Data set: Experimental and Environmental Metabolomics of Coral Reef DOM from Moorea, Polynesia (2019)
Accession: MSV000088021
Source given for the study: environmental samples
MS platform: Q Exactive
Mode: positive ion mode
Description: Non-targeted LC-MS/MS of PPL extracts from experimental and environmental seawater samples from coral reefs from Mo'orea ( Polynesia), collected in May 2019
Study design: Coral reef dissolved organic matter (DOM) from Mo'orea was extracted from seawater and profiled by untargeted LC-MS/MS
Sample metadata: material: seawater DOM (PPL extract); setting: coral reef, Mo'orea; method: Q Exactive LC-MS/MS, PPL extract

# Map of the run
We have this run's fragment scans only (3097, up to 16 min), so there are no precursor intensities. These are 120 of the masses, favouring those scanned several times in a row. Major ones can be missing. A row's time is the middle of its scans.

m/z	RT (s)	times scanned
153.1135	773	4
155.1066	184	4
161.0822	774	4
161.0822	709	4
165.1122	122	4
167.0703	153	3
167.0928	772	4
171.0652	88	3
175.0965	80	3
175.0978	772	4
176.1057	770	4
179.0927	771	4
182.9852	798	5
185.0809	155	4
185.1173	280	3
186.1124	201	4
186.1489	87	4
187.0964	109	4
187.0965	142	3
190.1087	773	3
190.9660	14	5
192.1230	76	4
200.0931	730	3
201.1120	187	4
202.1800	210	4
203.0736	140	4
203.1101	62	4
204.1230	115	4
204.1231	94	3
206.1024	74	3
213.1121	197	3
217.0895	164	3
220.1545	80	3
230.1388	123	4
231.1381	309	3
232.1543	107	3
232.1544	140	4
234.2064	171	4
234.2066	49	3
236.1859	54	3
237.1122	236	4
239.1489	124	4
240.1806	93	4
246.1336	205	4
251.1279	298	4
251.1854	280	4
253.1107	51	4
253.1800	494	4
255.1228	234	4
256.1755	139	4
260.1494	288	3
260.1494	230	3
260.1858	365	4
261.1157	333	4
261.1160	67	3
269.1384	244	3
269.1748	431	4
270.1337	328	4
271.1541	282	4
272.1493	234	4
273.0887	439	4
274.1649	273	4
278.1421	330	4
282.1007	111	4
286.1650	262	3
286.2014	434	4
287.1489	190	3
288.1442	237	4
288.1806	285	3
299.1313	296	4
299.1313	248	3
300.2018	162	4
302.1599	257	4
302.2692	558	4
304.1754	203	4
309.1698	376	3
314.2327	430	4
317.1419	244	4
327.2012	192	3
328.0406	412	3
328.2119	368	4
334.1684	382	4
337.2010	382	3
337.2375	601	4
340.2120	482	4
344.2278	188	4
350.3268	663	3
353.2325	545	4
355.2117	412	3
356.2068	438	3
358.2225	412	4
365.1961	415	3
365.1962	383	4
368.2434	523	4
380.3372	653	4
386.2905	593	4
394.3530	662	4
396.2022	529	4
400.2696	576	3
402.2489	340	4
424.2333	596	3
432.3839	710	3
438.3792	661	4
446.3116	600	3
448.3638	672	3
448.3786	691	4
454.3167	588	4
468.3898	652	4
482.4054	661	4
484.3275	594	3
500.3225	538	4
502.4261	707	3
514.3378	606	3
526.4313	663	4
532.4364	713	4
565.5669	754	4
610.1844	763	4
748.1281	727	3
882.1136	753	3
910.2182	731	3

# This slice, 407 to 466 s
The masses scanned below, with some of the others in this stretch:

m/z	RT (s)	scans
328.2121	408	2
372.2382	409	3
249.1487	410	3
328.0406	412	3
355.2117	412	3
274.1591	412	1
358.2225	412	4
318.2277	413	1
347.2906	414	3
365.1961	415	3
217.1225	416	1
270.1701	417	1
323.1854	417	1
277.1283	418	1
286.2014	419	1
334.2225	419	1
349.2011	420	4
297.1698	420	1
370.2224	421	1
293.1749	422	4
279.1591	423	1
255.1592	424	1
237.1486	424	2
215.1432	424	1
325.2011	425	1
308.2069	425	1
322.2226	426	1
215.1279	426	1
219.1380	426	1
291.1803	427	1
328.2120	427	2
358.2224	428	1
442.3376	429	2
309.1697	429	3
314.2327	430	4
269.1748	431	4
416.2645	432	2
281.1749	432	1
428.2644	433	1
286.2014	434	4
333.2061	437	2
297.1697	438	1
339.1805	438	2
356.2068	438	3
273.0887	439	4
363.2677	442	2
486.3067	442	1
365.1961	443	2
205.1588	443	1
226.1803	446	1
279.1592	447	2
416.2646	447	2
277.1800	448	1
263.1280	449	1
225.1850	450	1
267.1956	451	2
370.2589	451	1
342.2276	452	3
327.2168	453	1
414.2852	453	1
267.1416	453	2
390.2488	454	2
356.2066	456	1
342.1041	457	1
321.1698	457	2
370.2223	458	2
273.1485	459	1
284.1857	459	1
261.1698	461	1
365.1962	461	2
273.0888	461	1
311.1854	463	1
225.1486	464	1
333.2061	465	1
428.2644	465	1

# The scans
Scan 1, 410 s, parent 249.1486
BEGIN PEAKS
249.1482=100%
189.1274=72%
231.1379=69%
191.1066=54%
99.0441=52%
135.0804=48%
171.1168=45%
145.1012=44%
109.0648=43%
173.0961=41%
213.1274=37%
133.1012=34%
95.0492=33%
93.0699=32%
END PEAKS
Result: Ion formula C15H21O3+; adduct and structure open. (p = 1.00).
Annotated peaks:
  93.0699: C7H9+
  95.0492: C6H7O+
  99.0441: C5H7O2+
  109.0648: C7H9O+
  171.1168: C13H15+
  173.0961: C12H13O+
  189.1274: C13H17O+
  191.1066: C12H15O2+
  213.1274: C15H17O+
  231.1379: C15H19O2+
  249.1482: precursor

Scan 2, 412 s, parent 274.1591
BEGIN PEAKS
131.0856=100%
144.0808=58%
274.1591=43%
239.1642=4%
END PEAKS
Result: Likely formula C20H19N ([M+H]+, ion C20H20N+). (p = 0.95).
Annotated peaks:
  131.0856: C10H11+
  144.0808: C10H10N+
  274.1591: precursor

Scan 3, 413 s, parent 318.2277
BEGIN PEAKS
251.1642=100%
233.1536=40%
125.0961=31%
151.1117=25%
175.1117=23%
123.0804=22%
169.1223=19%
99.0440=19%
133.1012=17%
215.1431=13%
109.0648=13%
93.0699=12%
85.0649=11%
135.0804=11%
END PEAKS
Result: Likely formula C16H28O5 ([M+NH4]+, ion C16H32NO5+). (p = 0.91).
Annotated peaks:
  85.0649: C5H9O+
  93.0699: C7H9+
  99.0440: C5H7O2+
  109.0648: C7H9O+
  125.0961: C8H13O+
  151.1117: C10H15O+
  169.1223: C10H17O2+
  215.1431: C15H19O+
  233.1536: C15H21O2+
  251.1642: C15H23O3+

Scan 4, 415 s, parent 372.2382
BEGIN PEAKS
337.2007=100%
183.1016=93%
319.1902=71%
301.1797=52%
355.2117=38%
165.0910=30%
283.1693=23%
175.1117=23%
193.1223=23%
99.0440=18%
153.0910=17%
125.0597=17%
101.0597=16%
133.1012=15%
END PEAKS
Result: Likely formula C19H30O6 ([M+NH4]+, ion C19H34NO6+). (p = 0.99).
Annotated peaks:
  99.0440: C5H7O2+
  101.0597: C5H9O2+
  125.0597: C7H9O2+
  153.0910: C9H13O2+
  165.0910: C10H13O2+
  175.1117: C12H15O+
  183.1016: C10H15O3+
  193.1223: C12H17O2+
  283.1693: C19H23O2+
  301.1797: C19H25O3+
  319.1902: C19H27O4+
  337.2007: C19H29O5+
  355.2117: C19H31O6+

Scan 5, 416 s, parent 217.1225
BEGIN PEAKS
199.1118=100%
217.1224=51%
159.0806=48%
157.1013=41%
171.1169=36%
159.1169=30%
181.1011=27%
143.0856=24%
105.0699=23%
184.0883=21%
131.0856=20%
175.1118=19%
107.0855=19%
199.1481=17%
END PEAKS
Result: Ion formula C14H17O2+; adduct and structure open. (p = 1.00).
Annotated peaks:
  105.0699: C8H9+
  107.0855: C8H11+
  131.0856: C10H11+
  143.0856: C11H11+
  157.1013: C12H13+
  159.0806: C11H11O+
  159.1169: C12H15+
  171.1169: C13H15+
  175.1118: C12H15O+
  181.1011: C14H13+
  184.0883: C13H12O+•
  199.1118: C14H15O+
  217.1224: precursor

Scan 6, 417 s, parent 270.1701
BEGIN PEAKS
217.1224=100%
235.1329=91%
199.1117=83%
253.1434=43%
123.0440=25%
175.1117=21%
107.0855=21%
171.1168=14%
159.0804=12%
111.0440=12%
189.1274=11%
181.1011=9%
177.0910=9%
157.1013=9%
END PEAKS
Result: Likely formula C14H20O4 ([M+NH4]+, ion C14H24NO4+). (p = 0.99).
Annotated peaks:
  107.0855: C8H11+
  111.0440: C6H7O2+
  123.0440: C7H7O2+
  157.1013: C12H13+
  159.0804: C11H11O+
  171.1168: C13H15+
  175.1117: C12H15O+
  177.0910: C11H13O2+
  181.1011: C14H13+
  189.1274: C13H17O+
  199.1117: C14H15O+
  217.1224: C14H17O2+
  235.1329: C14H19O3+
  253.1434: C14H21O4+

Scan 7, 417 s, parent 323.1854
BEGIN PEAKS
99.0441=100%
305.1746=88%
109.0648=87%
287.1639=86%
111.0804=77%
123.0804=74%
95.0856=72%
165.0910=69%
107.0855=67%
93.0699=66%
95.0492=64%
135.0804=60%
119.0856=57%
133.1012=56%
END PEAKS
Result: Ion formula C18H27O5+; adduct and structure open. (p = 0.98).
Annotated peaks:
  93.0699: C7H9+
  95.0492: C6H7O+
  95.0856: C7H11+
  99.0441: C5H7O2+
  107.0855: C8H11+
  109.0648: C7H9O+
  111.0804: C7H11O+
  119.0856: C9H11+
  165.0910: C10H13O2+
  287.1639: C18H23O3+
  305.1746: C18H25O4+

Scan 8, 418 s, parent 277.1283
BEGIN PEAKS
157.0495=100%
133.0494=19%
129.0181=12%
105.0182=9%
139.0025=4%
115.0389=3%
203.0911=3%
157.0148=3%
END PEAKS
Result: Neutral formula C12H20O7 ([M+H]+); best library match Triethyl citrate, SMILES CCOC(=O)CC(O)(CC(=O)OCC)C(=O)OCC. (Carboxylic acids and derivatives).
Annotated peaks:
  105.0182: C3H5O4+
  115.0389: C5H7O3+
  129.0181: C5H5O4+
  133.0494: C5H9O4+
  157.0495: C7H9O4+
  203.0911: C9H15O5+

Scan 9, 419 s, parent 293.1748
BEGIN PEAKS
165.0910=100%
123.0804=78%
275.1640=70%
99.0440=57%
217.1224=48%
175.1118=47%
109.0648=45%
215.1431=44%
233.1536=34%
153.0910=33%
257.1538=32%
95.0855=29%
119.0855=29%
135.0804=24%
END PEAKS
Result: Ion formula C17H25O4+; adduct and structure open. (p = 1.00).
Annotated peaks:
  95.0855: C7H11+
  99.0440: C5H7O2+
  109.0648: C7H9O+
  119.0855: C9H11+
  153.0910: C9H13O2+
  165.0910: C10H13O2+
  175.1118: C12H15O+
  215.1431: C15H19O+
  217.1224: C14H17O2+
  233.1536: C15H21O2+
  257.1538: C17H21O2+
  275.1640: C17H23O3+

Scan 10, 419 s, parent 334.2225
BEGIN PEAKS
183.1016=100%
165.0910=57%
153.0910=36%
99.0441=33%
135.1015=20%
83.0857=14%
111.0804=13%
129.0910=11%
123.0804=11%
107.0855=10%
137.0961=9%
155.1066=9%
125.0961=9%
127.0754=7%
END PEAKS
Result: Ion formula C16H32NO6+; adduct and structure open. (p = 0.98).
Annotated peaks:
  83.0857: C6H11+
  99.0441: C5H7O2+
  107.0855: C8H11+
  111.0804: C7H11O+
  125.0961: C8H13O+
  127.0754: C7H11O2+
  129.0910: C7H13O2+
  135.1015: C6H15O3+
  137.0961: C9H13O+
  153.0910: C9H13O2+
  155.1066: C9H15O2+
  165.0910: C10H13O2+
  183.1016: C10H15O3+

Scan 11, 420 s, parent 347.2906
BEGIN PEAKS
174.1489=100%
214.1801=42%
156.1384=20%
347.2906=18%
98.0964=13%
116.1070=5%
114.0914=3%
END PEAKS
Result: Ion formula C18H39N2O4+; adduct and structure open. (p = 0.92).
Annotated peaks:
  98.0964: C6H12N+
  116.1070: C6H14NO+
  156.1384: C9H18NO+
  174.1489: C9H20NO2+
  214.1801: C12H24NO2+
  347.2906: precursor

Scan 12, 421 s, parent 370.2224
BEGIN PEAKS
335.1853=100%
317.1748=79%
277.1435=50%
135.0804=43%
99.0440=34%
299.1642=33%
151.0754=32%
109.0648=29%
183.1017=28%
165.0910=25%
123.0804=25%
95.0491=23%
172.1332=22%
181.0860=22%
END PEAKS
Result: Ion formula C19H32NO6+; adduct and structure open. (p = 1.00).
Annotated peaks:
  95.0491: C6H7O+
  99.0440: C5H7O2+
  109.0648: C7H9O+
  151.0754: C9H11O2+
  165.0910: C10H13O2+
  172.1332: C9H18NO2+
  181.0860: C10H13O3+
  183.1017: C10H15O3+
  277.1435: C16H21O4+
  299.1642: C19H23O3+
  317.1748: C19H25O4+
  335.1853: C19H27O5+

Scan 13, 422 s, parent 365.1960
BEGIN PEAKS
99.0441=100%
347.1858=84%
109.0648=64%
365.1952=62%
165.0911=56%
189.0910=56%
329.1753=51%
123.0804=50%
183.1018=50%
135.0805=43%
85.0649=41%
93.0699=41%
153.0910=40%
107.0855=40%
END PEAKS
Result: Ion formula C20H29O6+; adduct and structure open. (p = 0.99).
Annotated peaks:
  85.0649: C5H9O+
  93.0699: C7H9+
  99.0441: C5H7O2+
  107.0855: C8H11+
  109.0648: C7H9O+
  153.0910: C9H13O2+
  165.0911: C10H13O2+
  183.1018: C10H15O3+
  189.0910: C12H13O2+
  329.1753: C20H25O4+
  347.1858: C20H27O5+
  365.1952: precursor

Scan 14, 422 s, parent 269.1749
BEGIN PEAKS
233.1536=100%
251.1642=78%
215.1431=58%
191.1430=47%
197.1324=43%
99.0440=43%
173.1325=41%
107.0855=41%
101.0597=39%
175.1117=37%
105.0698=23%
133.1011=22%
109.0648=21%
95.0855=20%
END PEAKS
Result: Ion formula C15H25O4+; adduct and structure open. (p = 0.99).
Annotated peaks:
  95.0855: C7H11+
  99.0440: C5H7O2+
  101.0597: C5H9O2+
  105.0698: C8H9+
  107.0855: C8H11+
  109.0648: C7H9O+
  173.1325: C13H17+
  175.1117: C12H15O+
  191.1430: C13H19O+
  197.1324: C15H17+
  215.1431: C15H19O+
  233.1536: C15H21O2+
  251.1642: C15H23O3+

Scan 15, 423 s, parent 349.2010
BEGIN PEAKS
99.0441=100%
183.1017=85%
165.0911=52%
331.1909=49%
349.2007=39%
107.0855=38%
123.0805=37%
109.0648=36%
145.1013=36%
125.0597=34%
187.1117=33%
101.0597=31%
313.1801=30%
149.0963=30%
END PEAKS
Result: Ion formula C20H29O5+; adduct and structure open. (p = 0.99).
Annotated peaks:
  99.0441: C5H7O2+
  101.0597: C5H9O2+
  107.0855: C8H11+
  109.0648: C7H9O+
  125.0597: C7H9O2+
  165.0911: C10H13O2+
  183.1017: C10H15O3+
  187.1117: C13H15O+
  313.1801: C20H25O3+
  331.1909: C20H27O4+
  349.2007: precursor

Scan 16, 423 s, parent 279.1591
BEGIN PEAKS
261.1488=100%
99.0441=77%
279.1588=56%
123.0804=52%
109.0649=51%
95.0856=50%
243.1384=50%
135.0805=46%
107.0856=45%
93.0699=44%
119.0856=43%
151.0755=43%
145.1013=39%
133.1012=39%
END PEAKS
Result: Ion formula C16H23O4+; adduct and structure open. (p = 1.00).
Annotated peaks:
  93.0699: C7H9+
  95.0856: C7H11+
  99.0441: C5H7O2+
  107.0856: C8H11+
  109.0649: C7H9O+
  119.0856: C9H11+
  151.0755: C9H11O2+
  243.1384: C16H19O2+
  261.1488: C16H21O3+
  279.1588: precursor

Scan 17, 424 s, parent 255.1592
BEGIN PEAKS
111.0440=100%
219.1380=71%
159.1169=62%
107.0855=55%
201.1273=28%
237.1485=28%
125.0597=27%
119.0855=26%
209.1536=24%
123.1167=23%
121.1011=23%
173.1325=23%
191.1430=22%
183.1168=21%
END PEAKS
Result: Likely formula C14H22O4 ([M+H]+, ion C14H23O4+). (p = 0.93).
Annotated peaks:
  107.0855: C8H11+
  111.0440: C6H7O2+
  119.0855: C9H11+
  123.1167: C9H15+
  125.0597: C7H9O2+
  159.1169: C12H15+
  173.1325: C13H17+
  183.1168: C14H15+
  191.1430: C13H19O+
  201.1273: C14H17O+
  209.1536: C13H21O2+
  219.1380: C14H19O2+
  237.1485: C14H21O3+

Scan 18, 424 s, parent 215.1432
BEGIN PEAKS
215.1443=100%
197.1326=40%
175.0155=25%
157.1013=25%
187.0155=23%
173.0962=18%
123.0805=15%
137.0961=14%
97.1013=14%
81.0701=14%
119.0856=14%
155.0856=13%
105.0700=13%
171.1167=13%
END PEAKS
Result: Ion formula C15H19O+; adduct and structure open. (p = 1.00).
Annotated peaks:
  81.0701: C6H9+
  97.1013: C7H13+
  105.0700: C8H9+
  119.0856: C9H11+
  137.0961: C9H13O+
  155.0856: C12H11+
  157.1013: C12H13+
  171.1167: C13H15+
  173.0962: C12H13O+
  197.1326: C15H17+
  215.1443: precursor

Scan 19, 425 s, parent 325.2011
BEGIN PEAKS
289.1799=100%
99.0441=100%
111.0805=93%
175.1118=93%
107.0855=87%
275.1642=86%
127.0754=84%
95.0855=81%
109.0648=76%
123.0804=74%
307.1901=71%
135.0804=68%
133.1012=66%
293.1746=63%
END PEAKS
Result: Ion formula C18H29O5+; adduct and structure open. (p = 0.97).
Annotated peaks:
  95.0855: C7H11+
  99.0441: C5H7O2+
  107.0855: C8H11+
  109.0648: C7H9O+
  111.0805: C7H11O+
  127.0754: C7H11O2+
  175.1118: C12H15O+
  275.1642: C17H23O3+
  289.1799: C18H25O3+
  293.1746: C17H25O4+
  307.1901: C18H27O4+

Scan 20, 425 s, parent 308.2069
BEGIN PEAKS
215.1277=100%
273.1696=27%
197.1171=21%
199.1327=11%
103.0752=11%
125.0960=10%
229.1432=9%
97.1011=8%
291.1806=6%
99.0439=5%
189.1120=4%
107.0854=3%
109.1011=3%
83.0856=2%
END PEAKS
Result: Likely formula C14H26O6 ([M+NH4]+, ion C14H30NO6+). (p = 1.00). Likely class: Hydroxy acids and derivatives.
Annotated peaks:
  97.1011: C7H13+
  99.0439: C5H7O2+
  103.0752: C5H11O2+
  125.0960: C8H13O+
  189.1120: C9H17O4+
  197.1171: C11H17O3+
  199.1327: C11H19O3+
  215.1277: C11H19O4+
  229.1432: C12H21O4+
  273.1696: C14H25O5+
  291.1806: C14H27O6+
Ranked candidates for C14H26O6 [M+NH4]+:
  COCCOCCOC(=O)CCCCCCCC(=O)O (in silico) 0.13
  something else 0.87

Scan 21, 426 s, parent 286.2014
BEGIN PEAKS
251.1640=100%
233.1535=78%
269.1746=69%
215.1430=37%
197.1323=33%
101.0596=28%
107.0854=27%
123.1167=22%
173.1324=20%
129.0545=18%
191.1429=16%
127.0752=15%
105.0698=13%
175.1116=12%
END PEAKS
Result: Likely formula C15H24O4 ([M+NH4]+, ion C15H28NO4+). (p = 0.98).
Annotated peaks:
  101.0596: C5H9O2+
  105.0698: C8H9+
  107.0854: C8H11+
  123.1167: C9H15+
  127.0752: C7H11O2+
  129.0545: C6H9O3+
  173.1324: C13H17+
  175.1116: C12H15O+
  191.1429: C13H19O+
  197.1323: C15H17+
  215.1430: C15H19O+
  233.1535: C15H21O2+
  251.1640: C15H23O3+
  269.1746: C15H25O4+

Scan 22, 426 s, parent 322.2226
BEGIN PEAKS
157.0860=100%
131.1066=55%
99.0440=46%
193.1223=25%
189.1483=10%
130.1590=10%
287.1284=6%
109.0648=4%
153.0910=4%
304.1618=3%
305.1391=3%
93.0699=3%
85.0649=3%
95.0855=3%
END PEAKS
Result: Likely formula C15H28O6 ([M+NH4]+, ion C15H32NO6+). (p = 0.98). Likely class: Organooxygen compounds.
Annotated peaks:
  99.0440: C5H7O2+
  109.0648: C7H9O+
  131.1066: C7H15O2+
  153.0910: C9H13O2+
  157.0860: C8H13O3+
  189.1483: C10H21O3+
  193.1223: C12H17O2+

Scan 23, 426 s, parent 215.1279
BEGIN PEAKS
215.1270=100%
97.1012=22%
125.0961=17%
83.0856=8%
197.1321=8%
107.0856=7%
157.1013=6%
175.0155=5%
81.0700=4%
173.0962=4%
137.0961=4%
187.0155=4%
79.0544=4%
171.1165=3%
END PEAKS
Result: Ion formula C11H19O4+; adduct and structure open. (p = 1.00).
Annotated peaks:
  79.0544: C6H7+
  81.0700: C6H9+
  83.0856: C6H11+
  97.1012: C7H13+
  107.0856: C8H11+
  125.0961: C8H13O+
  137.0961: C9H13O+
  215.1270: precursor
Ranked candidates:
  Ethylene azelate, O=C1CCCCCCCC(=O)OCCO1 as [M+H]+ 0.16
  9-(2-hydroxyethoxy)-9-oxononanoic acid, O=C(O)CCCCCCCC(=O)OCCO as [M+H-H2O]+ (in silico) 0.08
  something else 0.76

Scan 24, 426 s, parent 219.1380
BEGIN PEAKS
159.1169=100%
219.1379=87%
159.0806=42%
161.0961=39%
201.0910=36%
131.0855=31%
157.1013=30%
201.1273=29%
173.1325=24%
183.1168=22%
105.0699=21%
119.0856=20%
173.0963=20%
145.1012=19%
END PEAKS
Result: Elutes with scan 17, and the two masses fit one molecule, C14H22O4, as [M+H]+ there and [M+H-2H2O]+ here. That would make the ion C14H19O2+.
Annotated peaks:
  105.0699: C8H9+
  119.0856: C9H11+
  131.0855: C10H11+
  157.1013: C12H13+
  159.0806: C11H11O+
  159.1169: C12H15+
  161.0961: C11H13O+
  173.0963: C12H13O+
  173.1325: C13H17+
  183.1168: C14H15+
  201.1273: C14H17O+
  219.1379: precursor

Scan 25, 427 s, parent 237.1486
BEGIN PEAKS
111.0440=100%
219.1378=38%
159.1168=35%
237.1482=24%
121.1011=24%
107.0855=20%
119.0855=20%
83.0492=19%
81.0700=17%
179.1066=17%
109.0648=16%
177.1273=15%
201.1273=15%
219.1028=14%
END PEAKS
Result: Appears at about the same time as scan 17, and together they fit one molecule, C14H22O4, as [M+H]+ there and [M+H-H2O]+ here. The ion is then C14H21O3+.
Annotated peaks:
  81.0700: C6H9+
  107.0855: C8H11+
  109.0648: C7H9O+
  111.0440: C6H7O2+
  119.0855: C9H11+
  159.1168: C12H15+
  177.1273: C12H17O+
  179.1066: C11H15O2+
  201.1273: C14H17O+
  219.1378: C14H19O2+
  237.1482: precursor

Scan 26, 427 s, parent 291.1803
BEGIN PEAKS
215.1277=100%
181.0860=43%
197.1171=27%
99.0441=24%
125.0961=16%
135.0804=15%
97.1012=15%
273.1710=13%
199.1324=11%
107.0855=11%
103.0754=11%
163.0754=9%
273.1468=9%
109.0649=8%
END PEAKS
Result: Elutes with scan 20, and together they fit one molecule, C14H26O6, as [M+NH4]+ there and [M+H]+ here. So this ion is probably C14H27O6+.
Annotated peaks:
  97.1012: C7H13+
  99.0441: C5H7O2+
  103.0754: C5H11O2+
  107.0855: C8H11+
  109.0649: C7H9O+
  125.0961: C8H13O+
  197.1171: C11H17O3+
  199.1324: C11H19O3+
  215.1277: C11H19O4+
Ranked candidates for C14H26O6 [M+H]+:
  O=C(CCCCCCCC(=O)OCCCO)OCCO (in silico) 0.10
  COCCOCCOC(=O)CCCCCCCC(=O)O (in silico) 0.05
  something else 0.85

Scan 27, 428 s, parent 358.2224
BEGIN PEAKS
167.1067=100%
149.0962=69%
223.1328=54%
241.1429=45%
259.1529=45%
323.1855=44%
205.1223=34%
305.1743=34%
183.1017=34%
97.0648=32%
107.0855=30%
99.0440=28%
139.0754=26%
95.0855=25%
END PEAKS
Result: Ion formula C18H32NO6+; adduct and structure open. (p = 1.00).
Annotated peaks:
  95.0855: C7H11+
  97.0648: C6H9O+
  99.0440: C5H7O2+
  107.0855: C8H11+
  139.0754: C8H11O2+
  167.1067: C10H15O2+
  183.1017: C10H15O3+
  223.1328: C13H19O3+
  241.1429: C13H21O4+
  305.1743: C18H25O4+
  323.1855: C18H27O5+

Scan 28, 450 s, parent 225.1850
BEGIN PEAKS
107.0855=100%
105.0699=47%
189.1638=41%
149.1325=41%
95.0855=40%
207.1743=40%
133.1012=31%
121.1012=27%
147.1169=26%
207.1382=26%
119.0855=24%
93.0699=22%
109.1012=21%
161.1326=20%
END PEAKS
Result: Ion formula C14H25O2+; adduct and structure open. (p = 1.00).
Annotated peaks:
  93.0699: C7H9+
  95.0855: C7H11+
  105.0699: C8H9+
  107.0855: C8H11+
  109.1012: C8H13+
  119.0855: C9H11+
  147.1169: C11H15+
  149.1325: C11H17+
  161.1326: C12H17+
  189.1638: C14H21+
  207.1743: C14H23O+

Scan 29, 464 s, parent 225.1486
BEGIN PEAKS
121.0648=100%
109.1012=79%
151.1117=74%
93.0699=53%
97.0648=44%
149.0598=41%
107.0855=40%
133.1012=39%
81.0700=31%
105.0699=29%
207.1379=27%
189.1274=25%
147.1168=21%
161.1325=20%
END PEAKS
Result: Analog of 3a-hydroxy-3,5a,9-trimethyl-2H,3H,3aH,4H,5H,5aH,6H,7H,8H,9bH-naphtho[1,2-b]furan-2-one (CC1=C2C3OC(=O)C(C)C3(O)CCC2(C)CCC1); mass difference -26.0157, -C2H2. Ion C13H21O3+, neutral C13H20O3. The formula is firmer than the structure.
Annotated peaks:
  81.0700: C6H9+
  93.0699: C7H9+
  97.0648: C6H9O+
  105.0699: C8H9+
  107.0855: C8H11+
  109.1012: C8H13+
  121.0648: C8H9O+
  147.1168: C11H15+
  151.1117: C10H15O+
  161.1325: C12H17+
  189.1274: C13H17O+
  207.1379: C13H19O2+

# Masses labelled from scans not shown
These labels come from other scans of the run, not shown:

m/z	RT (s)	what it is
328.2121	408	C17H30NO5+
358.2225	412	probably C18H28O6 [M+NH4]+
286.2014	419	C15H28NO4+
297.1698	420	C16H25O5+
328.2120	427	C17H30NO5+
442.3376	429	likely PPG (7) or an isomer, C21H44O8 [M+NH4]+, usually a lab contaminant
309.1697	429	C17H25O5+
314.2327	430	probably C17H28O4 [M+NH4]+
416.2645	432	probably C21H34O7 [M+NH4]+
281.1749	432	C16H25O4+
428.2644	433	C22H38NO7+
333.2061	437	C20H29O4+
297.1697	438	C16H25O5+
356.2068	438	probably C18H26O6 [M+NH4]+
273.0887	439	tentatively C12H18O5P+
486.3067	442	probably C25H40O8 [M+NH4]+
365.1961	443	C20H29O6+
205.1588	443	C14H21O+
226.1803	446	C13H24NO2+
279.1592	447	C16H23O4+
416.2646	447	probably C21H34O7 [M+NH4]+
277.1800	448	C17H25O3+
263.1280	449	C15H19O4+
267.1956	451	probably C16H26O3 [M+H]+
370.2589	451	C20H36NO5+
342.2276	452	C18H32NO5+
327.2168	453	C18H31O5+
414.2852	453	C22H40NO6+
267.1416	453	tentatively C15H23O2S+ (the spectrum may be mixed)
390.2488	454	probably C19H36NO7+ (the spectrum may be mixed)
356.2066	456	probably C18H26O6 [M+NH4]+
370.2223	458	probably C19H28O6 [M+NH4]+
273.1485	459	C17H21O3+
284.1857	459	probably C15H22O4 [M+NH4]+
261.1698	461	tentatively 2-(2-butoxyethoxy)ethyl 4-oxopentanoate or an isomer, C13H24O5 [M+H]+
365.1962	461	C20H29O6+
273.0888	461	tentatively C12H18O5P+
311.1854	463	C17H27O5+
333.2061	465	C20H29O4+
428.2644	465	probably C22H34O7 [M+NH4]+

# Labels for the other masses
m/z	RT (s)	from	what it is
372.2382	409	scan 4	probably C19H30O6 [M+NH4]+
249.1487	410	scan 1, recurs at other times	C15H21O3+ (perhaps background, or a peak's tail)
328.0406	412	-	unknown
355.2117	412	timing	probably [M+H]+ of the molecule that gives 372.2382 (C19H30O6)
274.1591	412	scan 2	probably C20H19N [M+H]+
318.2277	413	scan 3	probably C16H28O5 [M+NH4]+
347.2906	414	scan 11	C18H39N2O4+
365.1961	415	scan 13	C20H29O6+
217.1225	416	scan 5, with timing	probably [M+H-2H2O]+ of the molecule that gives 270.1701 (C14H20O4)
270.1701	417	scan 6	probably C14H20O4 [M+NH4]+
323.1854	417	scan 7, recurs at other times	C18H27O5+ (perhaps background, or a peak's tail)
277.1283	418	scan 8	putatively Triethyl citrate, C12H20O7 [M+H]+, usually a lab contaminant
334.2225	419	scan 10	C16H32NO6+
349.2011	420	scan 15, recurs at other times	C20H29O5+ (perhaps background, or a peak's tail)
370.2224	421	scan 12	C19H32NO6+
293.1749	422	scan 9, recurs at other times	C17H25O4+ (perhaps background, or a peak's tail)
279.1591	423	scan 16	C16H23O4+
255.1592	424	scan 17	probably C14H22O4 [M+H]+
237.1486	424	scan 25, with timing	probably [M+H-H2O]+ of the molecule that gives 255.1592 (C14H22O4)
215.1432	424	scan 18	C15H19O+
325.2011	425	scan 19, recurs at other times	C18H29O5+ (perhaps background, or a peak's tail)
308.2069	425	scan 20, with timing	probably [M+NH4]+ of the molecule that gives 291.1803 (C14H26O6)
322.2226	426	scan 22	probably C15H28O6 [M+NH4]+
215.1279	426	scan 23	C11H19O4+
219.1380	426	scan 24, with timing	probably [M+H-2H2O]+ of the molecule that gives 255.1592 (C14H22O4)
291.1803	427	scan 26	probably C14H26O6 [M+H]+
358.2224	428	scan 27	C18H32NO6+
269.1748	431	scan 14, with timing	probably [M+H]+ of the molecule that gives 286.2014 (C15H24O4)
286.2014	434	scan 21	probably C15H24O4 [M+NH4]+
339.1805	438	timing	probably [M+H]+ of the molecule that gives 356.2068 (C18H26O6)
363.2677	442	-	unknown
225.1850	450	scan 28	C14H25O2+
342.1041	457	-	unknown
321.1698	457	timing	probably [M+H-H2O]+ of the molecule that gives 356.2066 (C18H26O6)
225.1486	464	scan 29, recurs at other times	C13H21O3+ (perhaps background, or a peak's tail)

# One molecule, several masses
- At 409 s, 2 masses probably come from one molecule, C19H30O6: 372.2382 [M+NH4]+ and 355.2117 [M+H]+.
- At 417 s, 2 masses probably come from one molecule, C14H20O4: 270.1701 [M+NH4]+ and 217.1225 [M+H-2H2O]+.
- At 424 s, 3 masses probably come from one molecule, C14H22O4: 255.1592 [M+H]+, 237.1486 [M+H-H2O]+ and 219.1380 [M+H-2H2O]+.
- At 427 s, 2 masses probably come from one molecule, C14H26O6: 291.1803 [M+H]+ and 308.2069 [M+NH4]+.
- At 434 s, 2 masses probably come from one molecule, C15H24O4: 286.2014 [M+NH4]+ and 269.1748 [M+H]+.
- At 438 s, 2 masses probably come from one molecule, C18H26O6: 356.2068 [M+NH4]+ and 339.1805 [M+H]+.
- At 456 s, 2 masses probably come from one molecule, C18H26O6: 356.2066 [M+NH4]+ and 321.1698 [M+H-H2O]+.